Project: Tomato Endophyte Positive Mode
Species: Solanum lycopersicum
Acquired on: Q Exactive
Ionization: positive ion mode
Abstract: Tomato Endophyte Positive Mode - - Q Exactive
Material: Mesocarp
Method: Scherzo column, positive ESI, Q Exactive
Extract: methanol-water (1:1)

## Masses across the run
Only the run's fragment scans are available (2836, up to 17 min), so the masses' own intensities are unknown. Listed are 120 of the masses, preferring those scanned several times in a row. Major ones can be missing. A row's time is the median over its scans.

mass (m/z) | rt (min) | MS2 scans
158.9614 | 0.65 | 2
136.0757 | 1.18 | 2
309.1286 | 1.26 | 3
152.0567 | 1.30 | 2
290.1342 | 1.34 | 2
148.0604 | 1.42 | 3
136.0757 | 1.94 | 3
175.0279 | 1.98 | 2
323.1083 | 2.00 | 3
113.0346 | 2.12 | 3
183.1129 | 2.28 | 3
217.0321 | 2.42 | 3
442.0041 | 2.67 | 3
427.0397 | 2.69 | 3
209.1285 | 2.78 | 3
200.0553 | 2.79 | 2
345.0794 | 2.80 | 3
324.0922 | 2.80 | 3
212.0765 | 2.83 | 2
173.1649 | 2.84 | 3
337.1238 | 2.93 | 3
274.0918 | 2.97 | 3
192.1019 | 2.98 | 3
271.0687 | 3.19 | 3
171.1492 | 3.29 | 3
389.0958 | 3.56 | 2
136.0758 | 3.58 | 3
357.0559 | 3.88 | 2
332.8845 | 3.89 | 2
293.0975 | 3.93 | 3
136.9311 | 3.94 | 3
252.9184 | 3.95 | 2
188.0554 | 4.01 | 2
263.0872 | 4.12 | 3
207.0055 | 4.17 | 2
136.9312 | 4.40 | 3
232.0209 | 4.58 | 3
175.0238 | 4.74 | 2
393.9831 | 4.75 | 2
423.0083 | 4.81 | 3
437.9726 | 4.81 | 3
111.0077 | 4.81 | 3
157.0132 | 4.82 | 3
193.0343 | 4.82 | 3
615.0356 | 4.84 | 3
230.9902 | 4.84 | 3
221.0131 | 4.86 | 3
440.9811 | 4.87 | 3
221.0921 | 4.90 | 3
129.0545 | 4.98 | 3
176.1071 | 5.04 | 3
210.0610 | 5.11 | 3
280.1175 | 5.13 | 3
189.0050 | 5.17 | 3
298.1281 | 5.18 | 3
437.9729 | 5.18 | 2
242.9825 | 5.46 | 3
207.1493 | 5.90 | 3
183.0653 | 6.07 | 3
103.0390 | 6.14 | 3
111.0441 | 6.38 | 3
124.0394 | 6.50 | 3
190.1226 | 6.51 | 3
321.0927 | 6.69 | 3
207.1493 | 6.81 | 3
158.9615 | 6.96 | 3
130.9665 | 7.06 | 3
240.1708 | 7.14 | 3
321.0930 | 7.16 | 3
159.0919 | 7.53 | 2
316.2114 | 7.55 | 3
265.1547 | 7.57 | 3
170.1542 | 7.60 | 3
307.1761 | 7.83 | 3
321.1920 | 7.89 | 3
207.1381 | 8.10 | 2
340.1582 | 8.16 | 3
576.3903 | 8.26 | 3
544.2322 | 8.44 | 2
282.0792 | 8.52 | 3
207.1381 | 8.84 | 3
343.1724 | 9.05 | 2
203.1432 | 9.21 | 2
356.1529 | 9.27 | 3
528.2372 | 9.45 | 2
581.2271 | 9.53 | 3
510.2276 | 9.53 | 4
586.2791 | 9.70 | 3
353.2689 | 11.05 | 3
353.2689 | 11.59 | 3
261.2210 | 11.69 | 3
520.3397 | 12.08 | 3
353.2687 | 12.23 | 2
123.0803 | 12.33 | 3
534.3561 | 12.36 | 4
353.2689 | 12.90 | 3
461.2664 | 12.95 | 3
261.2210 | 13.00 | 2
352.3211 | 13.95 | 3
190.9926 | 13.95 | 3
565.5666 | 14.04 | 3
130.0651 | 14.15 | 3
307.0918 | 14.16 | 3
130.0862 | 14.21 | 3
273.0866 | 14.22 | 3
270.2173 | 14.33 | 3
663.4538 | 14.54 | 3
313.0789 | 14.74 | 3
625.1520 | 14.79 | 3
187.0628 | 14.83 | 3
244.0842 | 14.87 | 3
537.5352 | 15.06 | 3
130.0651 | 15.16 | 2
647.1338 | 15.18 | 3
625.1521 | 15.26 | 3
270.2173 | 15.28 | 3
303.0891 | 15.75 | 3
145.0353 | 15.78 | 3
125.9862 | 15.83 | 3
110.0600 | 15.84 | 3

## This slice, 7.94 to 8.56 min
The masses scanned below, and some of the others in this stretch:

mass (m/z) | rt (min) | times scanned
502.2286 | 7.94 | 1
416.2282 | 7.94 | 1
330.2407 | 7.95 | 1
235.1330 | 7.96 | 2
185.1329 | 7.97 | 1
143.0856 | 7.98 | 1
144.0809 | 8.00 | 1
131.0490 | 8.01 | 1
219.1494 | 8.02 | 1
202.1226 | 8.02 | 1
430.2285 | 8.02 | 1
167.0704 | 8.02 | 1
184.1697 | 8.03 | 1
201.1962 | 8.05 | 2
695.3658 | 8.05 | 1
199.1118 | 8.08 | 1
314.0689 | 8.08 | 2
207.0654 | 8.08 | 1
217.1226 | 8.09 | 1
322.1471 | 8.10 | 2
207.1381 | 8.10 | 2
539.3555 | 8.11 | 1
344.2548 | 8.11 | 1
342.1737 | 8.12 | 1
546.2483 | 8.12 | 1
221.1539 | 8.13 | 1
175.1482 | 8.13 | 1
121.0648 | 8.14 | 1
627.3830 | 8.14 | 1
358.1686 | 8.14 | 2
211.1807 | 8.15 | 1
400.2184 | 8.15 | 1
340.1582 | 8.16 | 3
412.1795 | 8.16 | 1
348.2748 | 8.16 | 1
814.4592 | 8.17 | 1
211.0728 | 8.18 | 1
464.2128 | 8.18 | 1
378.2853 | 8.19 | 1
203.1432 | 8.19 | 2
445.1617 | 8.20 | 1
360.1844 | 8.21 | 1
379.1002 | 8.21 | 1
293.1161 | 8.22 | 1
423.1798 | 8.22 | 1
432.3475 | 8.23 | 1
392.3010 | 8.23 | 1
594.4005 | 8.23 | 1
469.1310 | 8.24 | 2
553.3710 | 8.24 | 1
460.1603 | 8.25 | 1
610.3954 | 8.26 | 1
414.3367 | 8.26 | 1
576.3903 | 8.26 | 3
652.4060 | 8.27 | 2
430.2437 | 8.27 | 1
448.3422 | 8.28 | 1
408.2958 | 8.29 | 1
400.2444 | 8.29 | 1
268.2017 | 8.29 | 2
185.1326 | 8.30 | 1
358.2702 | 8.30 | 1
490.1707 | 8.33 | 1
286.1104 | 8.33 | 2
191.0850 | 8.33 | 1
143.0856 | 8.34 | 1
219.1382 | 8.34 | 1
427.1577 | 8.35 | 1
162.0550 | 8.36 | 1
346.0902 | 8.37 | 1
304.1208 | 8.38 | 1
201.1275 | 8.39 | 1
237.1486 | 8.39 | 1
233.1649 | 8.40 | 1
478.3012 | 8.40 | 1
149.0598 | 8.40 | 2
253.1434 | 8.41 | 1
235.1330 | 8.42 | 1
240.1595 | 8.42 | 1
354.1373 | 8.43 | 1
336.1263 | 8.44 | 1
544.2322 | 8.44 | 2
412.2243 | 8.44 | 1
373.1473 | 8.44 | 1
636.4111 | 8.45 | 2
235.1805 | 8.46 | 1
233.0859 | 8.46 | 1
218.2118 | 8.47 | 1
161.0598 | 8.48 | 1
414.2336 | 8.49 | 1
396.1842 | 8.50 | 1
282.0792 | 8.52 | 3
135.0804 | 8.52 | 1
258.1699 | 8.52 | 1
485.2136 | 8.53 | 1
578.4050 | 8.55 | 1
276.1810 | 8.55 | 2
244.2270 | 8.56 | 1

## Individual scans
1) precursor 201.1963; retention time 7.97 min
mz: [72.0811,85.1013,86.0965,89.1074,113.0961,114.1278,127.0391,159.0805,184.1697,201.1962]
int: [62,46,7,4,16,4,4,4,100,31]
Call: Ion C11H25N2O+, likely [M+H]+ of C11H24N2O; structure open. Confidence 0.97.
Peak assignments:
201.1962: C11H25N2O+ (precursor)
184.1697: C11H22NO+
114.1278: C7H16N+
113.0961: C7H13O+
86.0965: C5H12N+
85.1013: C6H13+
72.0811: C4H10N+

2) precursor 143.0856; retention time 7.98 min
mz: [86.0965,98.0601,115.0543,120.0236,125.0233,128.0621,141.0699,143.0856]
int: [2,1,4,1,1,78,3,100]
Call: The ion is C11H11+. Confidence 0.97.
Peak assignments:
143.0856: C11H11+ (precursor)
128.0621: C10H8+•
115.0543: C9H7+

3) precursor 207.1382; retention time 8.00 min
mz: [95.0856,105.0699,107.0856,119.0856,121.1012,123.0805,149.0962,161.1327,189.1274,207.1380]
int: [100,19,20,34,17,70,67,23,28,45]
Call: The ion is C13H19O2+. Confidence 1.00.
Peak assignments:
207.1380: C13H19O2+ (precursor)
189.1274: C13H17O+
161.1327: C12H17+
149.0962: C10H13O+
123.0805: C8H11O+
121.1012: C9H13+
119.0856: C9H11+
107.0856: C8H11+
105.0699: C8H9+
95.0856: C7H11+
Possible structures for C13H18O2 [M+H]+ (probability):
4-Oxo-b-ionone, CC(=O)C=CC1=C(C)C(=O)CCC1(C)C 8%
3,5,5-trimethyl-4-[(E)-3-oxobut-1-enyl]cyclohex-2-en-1-one, CC(=O)C=CC1C(C)=CC(=O)CC1(C)C 5%
none of these 87%

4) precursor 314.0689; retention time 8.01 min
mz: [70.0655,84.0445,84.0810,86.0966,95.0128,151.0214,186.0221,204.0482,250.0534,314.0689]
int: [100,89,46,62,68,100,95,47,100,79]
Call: Ion C13H16NO6S+, likely [M+H]+ of C13H15NO6S; structure open. Confidence 0.73.
Peak assignments:
314.0689: C13H16NO6S+ (precursor)
250.0534: C12H12NO3S+
204.0482: C11H10NOS+
186.0221: C7H8NO3S+
151.0214: C8H7OS+
95.0128: C5H3O2+
86.0966: C5H12N+
84.0810: C5H10N+
84.0445: C4H6NO+
70.0655: C4H8N+
Possible structures for C13H15NO6S [M+H]+ (probability):
NC(CSC1CC(=O)OC1=CC=CC=CC(=O)O)C(=O)O (in silico) 8%
CC(=O)C#CC(CO)=C1OC(=O)CC1SCC(N)C(=O)O (in silico) 3%
none of these 89%

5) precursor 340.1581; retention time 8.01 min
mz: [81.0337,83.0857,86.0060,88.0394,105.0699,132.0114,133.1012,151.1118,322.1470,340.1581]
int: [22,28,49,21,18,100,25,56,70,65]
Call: Tentative composition C17H26NO4S+. Confidence 0.59.
Peak assignments:
340.1581: C17H26NO4S+ (precursor)
322.1470: C17H24NO3S+
151.1118: C10H15O+
133.1012: C10H13+
132.0114: C4H6NO2S+
105.0699: C8H9+
88.0394: C3H6NO2+
86.0060: C3H4NS+
83.0857: C6H11+
81.0337: C5H5O+

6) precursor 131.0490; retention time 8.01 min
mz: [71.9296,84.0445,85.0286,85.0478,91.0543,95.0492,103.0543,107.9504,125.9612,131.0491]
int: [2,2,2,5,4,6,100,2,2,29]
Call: The ion is C9H7O+. Possibly formed in the source. Confidence 1.00.
Peak assignments:
131.0491: C9H7O+ (precursor)
103.0543: C8H7+

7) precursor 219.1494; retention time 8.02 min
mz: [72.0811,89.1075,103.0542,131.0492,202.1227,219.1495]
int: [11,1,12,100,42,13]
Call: Tentatively Cinnamoyl putrescin, NCCCCNC(=O)C=Cc1ccccc1 (C13H18N2O, [M+H]+). Confidence 0.67. Likely class: Cinnamic acids and derivatives.
Peak assignments:
219.1495: C13H19N2O+ (precursor)
202.1227: C13H16NO+
131.0492: C9H7O+
103.0542: C8H7+
72.0811: C4H10N+
Possible structures for C13H18N2O [M+H]+ (probability):
Cinnamoyl putrescin, NCCCCNC(=O)C=Cc1ccccc1 67%
none of these 33%

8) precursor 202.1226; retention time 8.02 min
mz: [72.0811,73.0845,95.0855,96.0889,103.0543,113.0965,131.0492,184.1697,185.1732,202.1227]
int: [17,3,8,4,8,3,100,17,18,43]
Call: Elutes with scan 7, and together they fit one molecule, C13H18N2O, as [M+H]+ there and [M+H-NH3]+ here. That would make the ion C13H16NO+.
Peak assignments:
202.1227: C13H16NO+ (precursor)
131.0492: C9H7O+
103.0543: C8H7+
95.0855: C7H11+
72.0811: C4H10N+
Possible structures (probability):
N-but-3-enyl-3-phenylprop-2-enamide, C=CCCNC(=O)C=Cc1ccccc1 as [M+H]+ 15%
1-Cinnamoylpyrrolidine, O=C(C=Cc1ccccc1)N1CCCC1 as [M+H]+ 14%
N-(3-hydroxybutyl)-3-phenylprop-2-enamide, CC(O)CCNC(=O)C=Cc1ccccc1 as [M+H-H2O]+ 5%
none of these 66%

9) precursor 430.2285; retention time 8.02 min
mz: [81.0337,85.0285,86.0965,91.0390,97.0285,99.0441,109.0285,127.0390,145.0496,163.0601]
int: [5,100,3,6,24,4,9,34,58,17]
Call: Ion C17H36NO11+, likely [M+NH4]+ of C17H32O11; structure open. Confidence 0.93.
Peak assignments:
163.0601: C6H11O5+
145.0496: C6H9O4+
127.0390: C6H7O3+
109.0285: C6H5O2+
99.0441: C5H7O2+
97.0285: C5H5O2+
91.0390: C3H7O3+
85.0285: C4H5O2+
81.0337: C5H5O+
Possible structures for C17H32O11 [M+NH4]+ (probability):
CCCCCOC1OC(CO)C(OC2OC(CO)C(O)C(O)C2O)C(O)C1O 7%
CCCC(C)OC1OC(COC2OC(CO)C(O)C(O)C2O)C(O)C(O)C1O 4%
Isopentyl gentiobioside, CC(C)CCOC1OC(COC2OC(CO)C(O)C(O)C2O)C(O)C(O)C1O 3%
none of these 86%

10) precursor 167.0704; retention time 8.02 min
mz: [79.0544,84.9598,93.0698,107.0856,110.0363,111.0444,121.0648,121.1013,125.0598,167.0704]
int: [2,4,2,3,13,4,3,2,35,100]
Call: The ion is C9H11O3+. Confidence 1.00.
Peak assignments:
167.0704: C9H11O3+ (precursor)
125.0598: C7H9O2+
121.0648: C8H9O+
111.0444: C6H7O2+
110.0363: C6H6O2+•
93.0698: C7H9+
79.0544: C6H7+

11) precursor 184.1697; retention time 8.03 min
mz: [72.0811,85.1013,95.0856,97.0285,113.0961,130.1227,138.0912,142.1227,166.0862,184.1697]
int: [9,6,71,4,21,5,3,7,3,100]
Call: Elutes with scan 1, and together they fit one molecule, C11H24N2O, as [M+H]+ there and [M+H-NH3]+ here. The ion is then C11H22NO+.
Peak assignments:
184.1697: C11H22NO+ (precursor)
142.1227: C8H16NO+
130.1227: C7H16NO+
113.0961: C7H13O+
95.0856: C7H11+
85.1013: C6H13+
72.0811: C4H10N+
Possible structures for C11H21NO [M+H]+ (probability):
N-(2-methylprop-2-enyl)heptanamide, C=C(C)CNC(=O)CCCCCC 29%
none of these 71%

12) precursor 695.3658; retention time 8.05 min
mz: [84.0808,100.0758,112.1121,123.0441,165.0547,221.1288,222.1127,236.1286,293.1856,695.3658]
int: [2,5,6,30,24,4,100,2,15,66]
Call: The ion is C37H51N4O9+. Confidence 0.99. Likely class: Phenols.
Peak assignments:
695.3658: C37H51N4O9+ (precursor)
293.1856: C16H25N2O3+
222.1127: C12H16NO3+
221.1288: C12H17N2O2+
165.0547: C9H9O3+
123.0441: C7H7O2+
112.1121: C7H14N+
100.0758: C5H10NO+

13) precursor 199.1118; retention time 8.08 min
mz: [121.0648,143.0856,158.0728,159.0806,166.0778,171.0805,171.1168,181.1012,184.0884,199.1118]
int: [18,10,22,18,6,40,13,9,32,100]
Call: The ion is C14H15O+. Confidence 1.00.
Peak assignments:
199.1118: C14H15O+ (precursor)
184.0884: C13H12O+•
181.1012: C14H13+
171.1168: C13H15+
171.0805: C12H11O+
166.0778: C13H10+•
159.0806: C11H11O+
158.0728: C11H10O+•
143.0856: C11H11+
121.0648: C8H9O+

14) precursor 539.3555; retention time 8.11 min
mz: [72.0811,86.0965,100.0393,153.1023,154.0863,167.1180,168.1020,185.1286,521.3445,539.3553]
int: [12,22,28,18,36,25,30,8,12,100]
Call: Ion C26H47N6O6+, likely [M+H]+ of C26H46N6O6; structure open. Confidence 0.91. Likely class: Lactams.
Peak assignments:
539.3553: C26H47N6O6+ (precursor)
521.3445: C26H45N6O5+
185.1286: C9H17N2O2+
168.1020: C9H14NO2+
167.1180: C9H15N2O+
154.0863: C8H12NO2+
153.1023: C8H13N2O+
100.0393: C4H6NO2+
86.0965: C5H12N+
72.0811: C4H10N+
Possible structures for C26H46N6O6 [M+H]+ (probability):
O=C1CCC(=O)NCCCCCNC(=O)CCC(=O)NCCCCNC(=O)CCC(=O)NCCCCCN1 (in silico) 19%
none of these 81%

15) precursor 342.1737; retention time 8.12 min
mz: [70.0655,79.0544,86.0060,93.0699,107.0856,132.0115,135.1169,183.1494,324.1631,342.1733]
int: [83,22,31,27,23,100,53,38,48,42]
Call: Formula only (level 4): ion C17H28NO4S+; adduct uncertain.
Peak assignments:
342.1733: C17H28NO4S+ (precursor)
324.1631: C17H26NO3S+
135.1169: C10H15+
132.0115: C4H6NO2S+
107.0856: C8H11+
93.0699: C7H9+
86.0060: C3H4NS+
79.0544: C6H7+
70.0655: C4H8N+

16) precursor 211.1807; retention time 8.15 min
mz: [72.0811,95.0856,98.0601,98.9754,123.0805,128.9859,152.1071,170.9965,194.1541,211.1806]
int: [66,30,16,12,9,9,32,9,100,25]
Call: Ion C12H23N2O+, likely [M+H]+ of C12H22N2O; structure open. Confidence 0.78.
Peak assignments:
211.1806: C12H23N2O+ (precursor)
194.1541: C12H20NO+
152.1071: C9H14NO+
123.0805: C8H11O+
98.0601: C5H8NO+
95.0856: C7H11+
72.0811: C4H10N+

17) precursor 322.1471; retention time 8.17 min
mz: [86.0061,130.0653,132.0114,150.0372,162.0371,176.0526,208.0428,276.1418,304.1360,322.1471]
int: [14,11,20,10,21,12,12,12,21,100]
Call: The ion is C17H24NO3S+. Confidence 0.98.
Peak assignments:
322.1471: C17H24NO3S+ (precursor)
304.1360: C17H22NO2S+
276.1418: C16H22NOS+
208.0428: C10H10NO2S+
176.0526: C10H10NS+
162.0371: C9H8NS+
150.0372: C8H8NS+
132.0114: C4H6NO2S+
130.0653: C9H8N+
86.0061: C3H4NS+

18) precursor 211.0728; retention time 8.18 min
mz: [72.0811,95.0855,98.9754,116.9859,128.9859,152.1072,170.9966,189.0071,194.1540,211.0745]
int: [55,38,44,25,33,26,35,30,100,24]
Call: Tentative composition C12H12NaO2+. This ion alone may not settle the call. Some main peaks are unassigned, so the spectrum may be mixed.

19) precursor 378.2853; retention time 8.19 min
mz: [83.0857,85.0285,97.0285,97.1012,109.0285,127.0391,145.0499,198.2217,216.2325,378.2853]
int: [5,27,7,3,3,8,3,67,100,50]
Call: Tentative composition C19H40NO6+. Confidence 0.68.
Peak assignments:
378.2853: C19H40NO6+ (precursor)
216.2325: C13H30NO+
198.2217: C13H28N+
127.0391: C6H7O3+
97.0285: C5H5O2+
85.0285: C4H5O2+
83.0857: C6H11+

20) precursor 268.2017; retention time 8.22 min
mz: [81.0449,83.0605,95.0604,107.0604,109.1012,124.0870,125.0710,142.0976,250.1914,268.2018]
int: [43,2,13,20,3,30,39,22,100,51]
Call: Tentatively CCCCCCCC(=O)NC(CO)Cc1cnc[nH]1 (C14H25N3O2, [M+H]+). Confidence 0.64. Likely class: Fatty Acyls.
Peak assignments:
268.2018: C14H26N3O2+ (precursor)
250.1914: C14H24N3O+
142.0976: C6H12N3O+
125.0710: C6H9N2O+
124.0870: C6H10N3+
107.0604: C6H7N2+
95.0604: C5H7N2+
81.0449: C4H5N2+
Possible structures for C14H25N3O2 [M+H]+ (probability):
CCCCCCCC(=O)NC(CO)Cc1cnc[nH]1 64%
none of these 36%

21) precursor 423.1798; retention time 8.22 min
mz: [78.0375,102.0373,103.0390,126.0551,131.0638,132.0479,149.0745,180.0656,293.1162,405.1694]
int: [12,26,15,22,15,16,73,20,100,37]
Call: Ion C17H31N2O8S+, likely [M+H]+ of C17H30N2O8S; structure open. Confidence 0.99.
Peak assignments:
405.1694: C17H29N2O7S+
293.1162: C11H21N2O5S+
180.0656: C9H10NO3+
149.0745: C5H13N2OS+
132.0479: C5H10NOS+
131.0638: C5H11N2S+
126.0551: C6H8NO2+
103.0390: C4H7O3+
102.0373: C4H8NS+
78.0375: C2H8NS+
Possible structures for C17H30N2O8S [M+H]+ (probability):
CC(C)(CO)C(O)C(=O)NCCC(=O)NCCSC(=O)CC(O)CCC(=O)O 11%
CC(O)(CC(=O)O)CC(=O)SCCNC(=O)CCNC(=O)C(O)C(C)(C)CO (in silico) 5%
none of these 84%

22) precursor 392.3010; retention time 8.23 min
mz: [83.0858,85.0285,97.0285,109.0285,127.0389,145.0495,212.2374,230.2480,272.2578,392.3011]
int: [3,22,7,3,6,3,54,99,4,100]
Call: Precursor ion composition C20H42NO6+; no structure assigned.
Peak assignments:
392.3011: C20H42NO6+ (precursor)
230.2480: C14H32NO+
212.2374: C14H30N+
127.0389: C6H7O3+
97.0285: C5H5O2+
85.0285: C4H5O2+

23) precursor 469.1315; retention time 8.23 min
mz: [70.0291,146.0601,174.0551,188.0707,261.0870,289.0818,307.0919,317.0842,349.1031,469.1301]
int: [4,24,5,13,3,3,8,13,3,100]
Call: The ion is C19H26NaO12+.

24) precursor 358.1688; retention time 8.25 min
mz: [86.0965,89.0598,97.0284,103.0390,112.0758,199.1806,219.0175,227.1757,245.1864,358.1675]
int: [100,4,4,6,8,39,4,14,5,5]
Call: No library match. No formula scored well. By mass alone: 112.0758 C6H10NO+, 103.0390 C4H7O3+, 86.0965 C5H12N+.

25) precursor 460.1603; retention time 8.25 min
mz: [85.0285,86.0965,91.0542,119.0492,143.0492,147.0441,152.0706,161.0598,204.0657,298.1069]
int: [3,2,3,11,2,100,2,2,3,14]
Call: The ion is C23H26NO9+. Confidence 0.91.
Peak assignments:
298.1069: C17H16NO4+
147.0441: C9H7O2+
119.0492: C8H7O+

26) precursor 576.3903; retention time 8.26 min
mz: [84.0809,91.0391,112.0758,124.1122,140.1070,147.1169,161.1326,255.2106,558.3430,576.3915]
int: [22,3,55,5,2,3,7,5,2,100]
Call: Ion C33H54NO7+, likely [M+H]+ of C33H53NO7; structure open. Confidence 0.71.
Peak assignments:
576.3915: C33H54NO7+ (precursor)
255.2106: C19H27+
161.1326: C12H17+
147.1169: C11H15+
140.1070: C8H14NO+
124.1122: C8H14N+
112.0758: C6H10NO+
91.0391: C3H7O3+
84.0809: C5H10N+

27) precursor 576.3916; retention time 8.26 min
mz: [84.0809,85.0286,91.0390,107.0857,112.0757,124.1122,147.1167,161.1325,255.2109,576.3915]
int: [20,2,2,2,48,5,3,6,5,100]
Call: Tentative composition C33H54NO7+. Confidence 0.76.
Peak assignments:
576.3915: C33H54NO7+ (precursor)
255.2109: C19H27+
161.1325: C12H17+
147.1167: C11H15+
124.1122: C8H14N+
112.0757: C6H10NO+
91.0390: C3H7O3+
85.0286: C4H5O2+
84.0809: C5H10N+

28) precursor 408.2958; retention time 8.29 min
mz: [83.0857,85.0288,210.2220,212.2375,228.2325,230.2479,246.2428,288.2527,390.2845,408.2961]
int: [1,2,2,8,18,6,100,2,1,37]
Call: The ion is C20H42NO7+. Confidence 0.99.
Peak assignments:
408.2961: C20H42NO7+ (precursor)
246.2428: C14H32NO2+
230.2479: C14H32NO+
228.2325: C14H30NO+
212.2375: C14H30N+

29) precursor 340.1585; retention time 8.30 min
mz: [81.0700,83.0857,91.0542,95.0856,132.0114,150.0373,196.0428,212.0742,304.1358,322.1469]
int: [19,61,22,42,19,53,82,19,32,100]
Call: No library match. Formula candidates: C17H26NO4S+ 0.83. Top candidate: [M+H]+ of C17H25NO4S. Under C17H26NO4S+: assigned ions: 322.1469 C17H24NO3S+, 304.1358 C17H22NO2S+, 212.0742 C10H14NO2S+, 196.0428 C9H10NO2S+, 150.0373 C8H8NS+, 132.0114 C4H6NO2S+, 95.0856 C7H11+, 91.0542 C7H7+, 83.0857 C6H11+, 81.0700 C6H9+.

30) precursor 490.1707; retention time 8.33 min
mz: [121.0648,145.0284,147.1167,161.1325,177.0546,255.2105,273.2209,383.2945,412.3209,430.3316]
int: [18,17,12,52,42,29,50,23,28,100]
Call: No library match. No formula scored well. By mass alone: 161.1325 C12H17+, 147.1167 C11H15+, 121.0648 C8H9O+.

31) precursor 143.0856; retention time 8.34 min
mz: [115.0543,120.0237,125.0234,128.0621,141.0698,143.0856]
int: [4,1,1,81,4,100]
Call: The ion is C11H11+. Confidence 0.97.
Peak assignments:
143.0856: C11H11+ (precursor)
128.0621: C10H8+•
115.0543: C9H7+

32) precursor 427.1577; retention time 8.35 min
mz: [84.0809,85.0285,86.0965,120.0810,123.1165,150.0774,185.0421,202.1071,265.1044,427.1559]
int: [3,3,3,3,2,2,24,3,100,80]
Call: Ion C18H28NaO10+, likely [M+Na]+ of C18H28O10; structure open. Confidence 0.94.
Peak assignments:
427.1559: C18H28NaO10+ (precursor)
265.1044: C12H18NaO5+
185.0421: C6H10NaO5+
Possible structures for C18H28O10 [M+Na]+ (probability):
CC(=CC=CCC(C)C(O)CC(=O)O)C(=O)OC1OC(CO)C(O)C(O)C1O 16%
none of these 84%

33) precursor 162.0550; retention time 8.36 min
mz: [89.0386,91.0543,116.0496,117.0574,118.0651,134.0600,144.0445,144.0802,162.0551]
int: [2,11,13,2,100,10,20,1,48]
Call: Putatively Indole-3-carboxylic acid (C9H7NO2, [M+H]+): O=C(O)c1c[nH]c2ccccc12.
Peak assignments:
162.0551: C9H8NO2+ (precursor)
144.0445: C9H6NO+
134.0600: C8H8NO+
118.0651: C8H8N+
116.0496: C8H6N+
91.0543: C7H7+
89.0386: C7H5+

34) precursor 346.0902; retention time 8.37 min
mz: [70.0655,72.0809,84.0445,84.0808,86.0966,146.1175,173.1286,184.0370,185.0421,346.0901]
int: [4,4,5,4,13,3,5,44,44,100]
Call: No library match. Formula candidates: C15H17NNaO7+ 0.20. Losses from the precursor: C6H10O5 to 184.0370. By mass alone: 146.1175 C7H16NO2+, 86.0966 C5H12N+, 84.0808 C5H10N+, 84.0445 C4H6NO+, 72.0809 C4H10N+, 70.0655 C4H8N+.

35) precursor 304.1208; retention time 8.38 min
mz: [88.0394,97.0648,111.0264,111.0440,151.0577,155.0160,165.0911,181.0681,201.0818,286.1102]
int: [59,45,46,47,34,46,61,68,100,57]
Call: Ion C13H22NO5S+, likely [M+H]+ of C13H21NO5S; structure open. Confidence 0.94.
Peak assignments:
286.1102: C13H20NO4S+
181.0681: C10H13OS+
165.0911: C10H13O2+
155.0160: C7H7O2S+
151.0577: C9H11S+
111.0440: C6H7O2+
111.0264: C6H7S+
97.0648: C6H9O+
88.0394: C3H6NO2+

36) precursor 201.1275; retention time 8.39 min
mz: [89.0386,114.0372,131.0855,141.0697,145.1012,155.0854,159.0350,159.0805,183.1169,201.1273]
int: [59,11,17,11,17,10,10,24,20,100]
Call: The ion is C14H17O+. Confidence 0.99.
Peak assignments:
201.1273: C14H17O+ (precursor)
183.1169: C14H15+
159.0805: C11H11O+
155.0854: C12H11+
145.1012: C11H13+
141.0697: C11H9+
131.0855: C10H11+
89.0386: C7H5+

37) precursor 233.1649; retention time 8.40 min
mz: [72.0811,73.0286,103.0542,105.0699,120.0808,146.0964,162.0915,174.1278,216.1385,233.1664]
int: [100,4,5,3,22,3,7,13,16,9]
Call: Tentative composition C14H21N2O+. Confidence 0.84.
Peak assignments:
233.1664: C14H21N2O+ (precursor)
216.1385: C14H18NO+
174.1278: C12H16N+
162.0915: C10H12NO+
120.0808: C8H10N+
103.0542: C8H7+
72.0811: C4H10N+

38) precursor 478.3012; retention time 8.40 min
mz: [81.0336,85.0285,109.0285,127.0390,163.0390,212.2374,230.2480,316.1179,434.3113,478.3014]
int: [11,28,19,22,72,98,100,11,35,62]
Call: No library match. No formula scored well. Losses from the precursor: CO2 to 434.3113. By mass alone: 127.0390 C6H7O3+, 109.0285 C6H5O2+, 85.0285 C4H5O2+, 81.0336 C5H5O+.

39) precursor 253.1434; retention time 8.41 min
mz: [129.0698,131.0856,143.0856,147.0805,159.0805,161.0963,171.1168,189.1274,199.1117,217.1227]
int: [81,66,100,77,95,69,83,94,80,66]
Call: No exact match. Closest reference: 5,8-Dihydroxy-3,5,8-trimethyl-4a,5,6,7,7a,8,9,9a-octahydroazuleno[6,5-b]furan-2(4H)-one, CC1=C2CC3C(CCC3(C)O)C(C)(O)CC2OC1=O ([M+H]+ 267.1591), shifted by -14.0157 (-CH2). So [M+H]+ of C14H20O4. The scaffold is a hypothesis.
Peak assignments:
217.1227: C14H17O2+
199.1117: C14H15O+
189.1274: C13H17O+
171.1168: C13H15+
161.0963: C11H13O+
159.0805: C11H11O+
147.0805: C10H11O+
143.0856: C11H11+
131.0856: C10H11+
129.0698: C10H9+

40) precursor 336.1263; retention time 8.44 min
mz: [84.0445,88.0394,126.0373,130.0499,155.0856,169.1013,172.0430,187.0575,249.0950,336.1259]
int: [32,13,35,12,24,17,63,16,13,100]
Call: Tentative composition C17H22NO4S+. Confidence 0.70.
Peak assignments:
336.1259: C17H22NO4S+ (precursor)
249.0950: C14H17O2S+
187.0575: C12H11S+
172.0430: C7H10NO2S+
169.1013: C13H13+
155.0856: C12H11+
130.0499: C5H8NO3+
126.0373: C6H8NS+
88.0394: C3H6NO2+
84.0445: C4H6NO+

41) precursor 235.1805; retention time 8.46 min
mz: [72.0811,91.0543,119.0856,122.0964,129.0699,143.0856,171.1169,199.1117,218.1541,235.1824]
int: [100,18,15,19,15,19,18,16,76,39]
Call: Tentative composition C14H23N2O+. Confidence 0.55.
Peak assignments:
235.1824: C14H23N2O+ (precursor)
218.1541: C14H20NO+
171.1169: C13H15+
143.0856: C11H11+
129.0699: C10H9+
122.0964: C8H12N+
119.0856: C9H11+
91.0543: C7H7+
72.0811: C4H10N+
Possible structures for C14H22N2O [M+H]+ (probability):
Cc1cccc(C)c1CC(=O)NCCCCN (in silico) 11%
N-(4-aminobutyl)-4-phenylbutanamide, NCCCCNC(=O)CCCc1ccccc1 4%
none of these 85%

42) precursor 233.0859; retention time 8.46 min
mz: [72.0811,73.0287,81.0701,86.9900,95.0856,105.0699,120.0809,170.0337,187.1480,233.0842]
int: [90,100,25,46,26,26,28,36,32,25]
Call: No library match. No formula scored well. By mass alone: 120.0809 C8H10N+, 105.0699 C8H9+, 95.0856 C7H11+, 81.0701 C6H9+, 73.0287 C3H5O2+.

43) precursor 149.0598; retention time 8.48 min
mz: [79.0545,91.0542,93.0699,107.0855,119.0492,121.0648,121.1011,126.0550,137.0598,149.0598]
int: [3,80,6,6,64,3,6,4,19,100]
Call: The ion is C9H9O2+. Confidence 1.00.
Peak assignments:
149.0598: C9H9O2+ (precursor)
121.0648: C8H9O+
119.0492: C8H7O+
93.0699: C7H9+
91.0542: C7H7+

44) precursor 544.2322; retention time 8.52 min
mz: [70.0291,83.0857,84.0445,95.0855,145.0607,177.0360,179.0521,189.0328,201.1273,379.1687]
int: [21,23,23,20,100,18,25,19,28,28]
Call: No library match. Formula candidates: C24H38N3O9S+ 0.25. By mass alone: 145.0607 C5H9N2O3+, 95.0855 C7H11+, 84.0445 C4H6NO+, 83.0857 C6H11+, 70.0291 C3H4NO+.

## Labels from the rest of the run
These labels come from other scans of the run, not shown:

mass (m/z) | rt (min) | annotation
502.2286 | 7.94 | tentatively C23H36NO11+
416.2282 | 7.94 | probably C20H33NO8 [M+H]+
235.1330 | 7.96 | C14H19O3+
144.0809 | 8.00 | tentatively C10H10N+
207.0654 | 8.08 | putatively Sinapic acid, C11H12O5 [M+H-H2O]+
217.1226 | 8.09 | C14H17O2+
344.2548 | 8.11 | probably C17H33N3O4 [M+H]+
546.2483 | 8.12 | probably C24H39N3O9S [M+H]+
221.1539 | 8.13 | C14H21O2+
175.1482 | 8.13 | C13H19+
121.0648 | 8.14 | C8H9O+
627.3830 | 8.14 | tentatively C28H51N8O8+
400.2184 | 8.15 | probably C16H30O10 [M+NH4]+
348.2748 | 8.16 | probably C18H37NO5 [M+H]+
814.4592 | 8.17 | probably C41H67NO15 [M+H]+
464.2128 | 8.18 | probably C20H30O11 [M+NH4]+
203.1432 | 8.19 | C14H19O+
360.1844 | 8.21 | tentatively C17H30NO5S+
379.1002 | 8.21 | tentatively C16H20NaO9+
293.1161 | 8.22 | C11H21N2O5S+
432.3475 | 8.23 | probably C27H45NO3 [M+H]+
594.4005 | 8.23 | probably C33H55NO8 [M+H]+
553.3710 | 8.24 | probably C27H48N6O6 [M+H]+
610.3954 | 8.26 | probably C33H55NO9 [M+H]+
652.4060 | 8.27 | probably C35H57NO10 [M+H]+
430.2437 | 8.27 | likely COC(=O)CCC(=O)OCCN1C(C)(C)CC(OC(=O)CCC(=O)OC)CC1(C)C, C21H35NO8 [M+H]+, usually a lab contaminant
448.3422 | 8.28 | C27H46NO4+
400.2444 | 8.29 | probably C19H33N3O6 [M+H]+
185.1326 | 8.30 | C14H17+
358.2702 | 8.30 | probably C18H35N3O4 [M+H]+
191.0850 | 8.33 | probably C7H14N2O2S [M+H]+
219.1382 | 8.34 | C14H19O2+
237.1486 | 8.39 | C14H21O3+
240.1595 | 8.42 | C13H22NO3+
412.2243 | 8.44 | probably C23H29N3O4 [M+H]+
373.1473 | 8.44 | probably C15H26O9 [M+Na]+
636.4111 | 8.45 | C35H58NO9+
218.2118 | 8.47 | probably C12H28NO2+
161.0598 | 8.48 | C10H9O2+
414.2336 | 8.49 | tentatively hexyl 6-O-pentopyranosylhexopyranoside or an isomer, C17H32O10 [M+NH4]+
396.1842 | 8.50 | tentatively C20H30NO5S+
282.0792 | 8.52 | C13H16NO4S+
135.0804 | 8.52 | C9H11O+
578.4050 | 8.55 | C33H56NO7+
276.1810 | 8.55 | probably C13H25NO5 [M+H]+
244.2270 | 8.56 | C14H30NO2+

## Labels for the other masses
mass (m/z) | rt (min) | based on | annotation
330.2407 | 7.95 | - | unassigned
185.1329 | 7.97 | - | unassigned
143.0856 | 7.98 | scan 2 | C11H11+
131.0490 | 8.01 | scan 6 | C9H7O+
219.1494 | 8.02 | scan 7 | tentatively Cinnamoyl putrescin, C13H18N2O [M+H]+
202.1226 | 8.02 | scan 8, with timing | probably [M+H-NH3]+ of the molecule that gives 219.1494 (tentatively Cinnamoyl putrescin)
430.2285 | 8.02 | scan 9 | probably C17H32O11 [M+NH4]+
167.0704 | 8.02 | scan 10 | C9H11O3+
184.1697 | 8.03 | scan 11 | probably C11H21NO [M+H]+
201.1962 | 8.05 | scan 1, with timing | probably [M+NH4]+ of the molecule that gives 184.1697 (C11H21NO)
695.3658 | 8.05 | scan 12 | C37H51N4O9+
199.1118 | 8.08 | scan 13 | C14H15O+
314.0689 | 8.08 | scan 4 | probably C13H15NO6S [M+H]+
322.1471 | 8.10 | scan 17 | C17H24NO3S+
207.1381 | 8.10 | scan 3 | C13H19O2+
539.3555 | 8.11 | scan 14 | probably C26H46N6O6 [M+H]+
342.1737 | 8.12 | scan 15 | C17H28NO4S+
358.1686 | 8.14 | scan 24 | unassigned
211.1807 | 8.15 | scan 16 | probably C12H22N2O [M+H]+
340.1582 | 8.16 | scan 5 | tentatively C17H26NO4S+
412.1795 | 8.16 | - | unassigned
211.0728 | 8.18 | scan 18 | tentatively C12H12NaO2+ (the spectrum may be mixed)
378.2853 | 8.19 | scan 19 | tentatively C19H40NO6+
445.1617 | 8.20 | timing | probably [M+Na]+ of the molecule that gives 423.1798 (C17H30N2O8S)
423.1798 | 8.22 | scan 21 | probably C17H30N2O8S [M+H]+
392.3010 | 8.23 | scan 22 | C20H42NO6+
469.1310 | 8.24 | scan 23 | probably C19H26NaO12+
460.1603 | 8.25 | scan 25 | C23H26NO9+
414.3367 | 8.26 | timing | probably [M+H-H2O]+ of the molecule that gives 432.3475 (C27H45NO3)
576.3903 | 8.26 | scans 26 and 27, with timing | probably [M+H-H2O]+ of the molecule that gives 594.4005 (C33H55NO8)
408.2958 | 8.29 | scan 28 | C20H42NO7+
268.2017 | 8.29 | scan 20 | tentatively CCCCCCCC(=O)NC(CO)Cc1cnc[nH]1, C14H25N3O2 [M+H]+
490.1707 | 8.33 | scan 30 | unassigned
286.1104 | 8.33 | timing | probably [M+H-H2O]+ of the molecule that gives 304.1208 (C13H21NO5S)
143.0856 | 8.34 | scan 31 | C11H11+
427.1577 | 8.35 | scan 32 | probably C18H28O10 [M+Na]+
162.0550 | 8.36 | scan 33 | putatively Indole-3-carboxylic acid, C9H7NO2 [M+H]+
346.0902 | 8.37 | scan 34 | unassigned
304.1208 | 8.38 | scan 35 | probably C13H21NO5S [M+H]+
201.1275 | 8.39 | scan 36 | C14H17O+
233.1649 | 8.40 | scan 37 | tentatively C14H21N2O+
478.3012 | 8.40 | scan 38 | unassigned
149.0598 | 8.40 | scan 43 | C9H9O2+
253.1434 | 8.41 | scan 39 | probably C14H20O4 [M+H]+
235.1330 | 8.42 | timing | probably [M+H-H2O]+ of the molecule that gives 253.1434 (C14H20O4)
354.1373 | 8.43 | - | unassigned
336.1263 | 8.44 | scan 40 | tentatively C17H22NO4S+
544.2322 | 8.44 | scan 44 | unassigned
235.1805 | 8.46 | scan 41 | tentatively C14H23N2O+
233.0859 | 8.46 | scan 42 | unassigned
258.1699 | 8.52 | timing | probably [M+H-H2O]+ of the molecule that gives 276.1810 (C13H25NO5)
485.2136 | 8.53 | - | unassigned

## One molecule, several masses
- At 8.02 min, 2 masses probably come from one molecule, tentatively Cinnamoyl putrescin (C13H18N2O): 219.1494 [M+H]+ and 202.1226 [M+H-NH3]+.
- At 8.03 min, 2 masses probably come from one molecule, C11H21NO: 184.1697 [M+H]+ and 201.1962 [M+NH4]+.
- At 8.22 min, 2 masses probably come from one molecule, C17H30N2O8S: 423.1798 [M+H]+ and 445.1617 [M+Na]+.
- At 8.23 min, 2 masses probably come from one molecule, C27H45NO3: 432.3475 [M+H]+ and 414.3367 [M+H-H2O]+.
- At 8.23 min, 2 masses probably come from one molecule, C33H55NO8: 594.4005 [M+H]+ and 576.3903 [M+H-H2O]+.
- At 8.38 min, 2 masses probably come from one molecule, C13H21NO5S: 304.1208 [M+H]+ and 286.1104 [M+H-H2O]+.
- At 8.41 min, 2 masses probably come from one molecule, C14H20O4: 253.1434 [M+H]+ and 235.1330 [M+H-H2O]+.
- At 8.55 min, 2 masses probably come from one molecule, C13H25NO5: 276.1810 [M+H]+ and 258.1699 [M+H-H2O]+.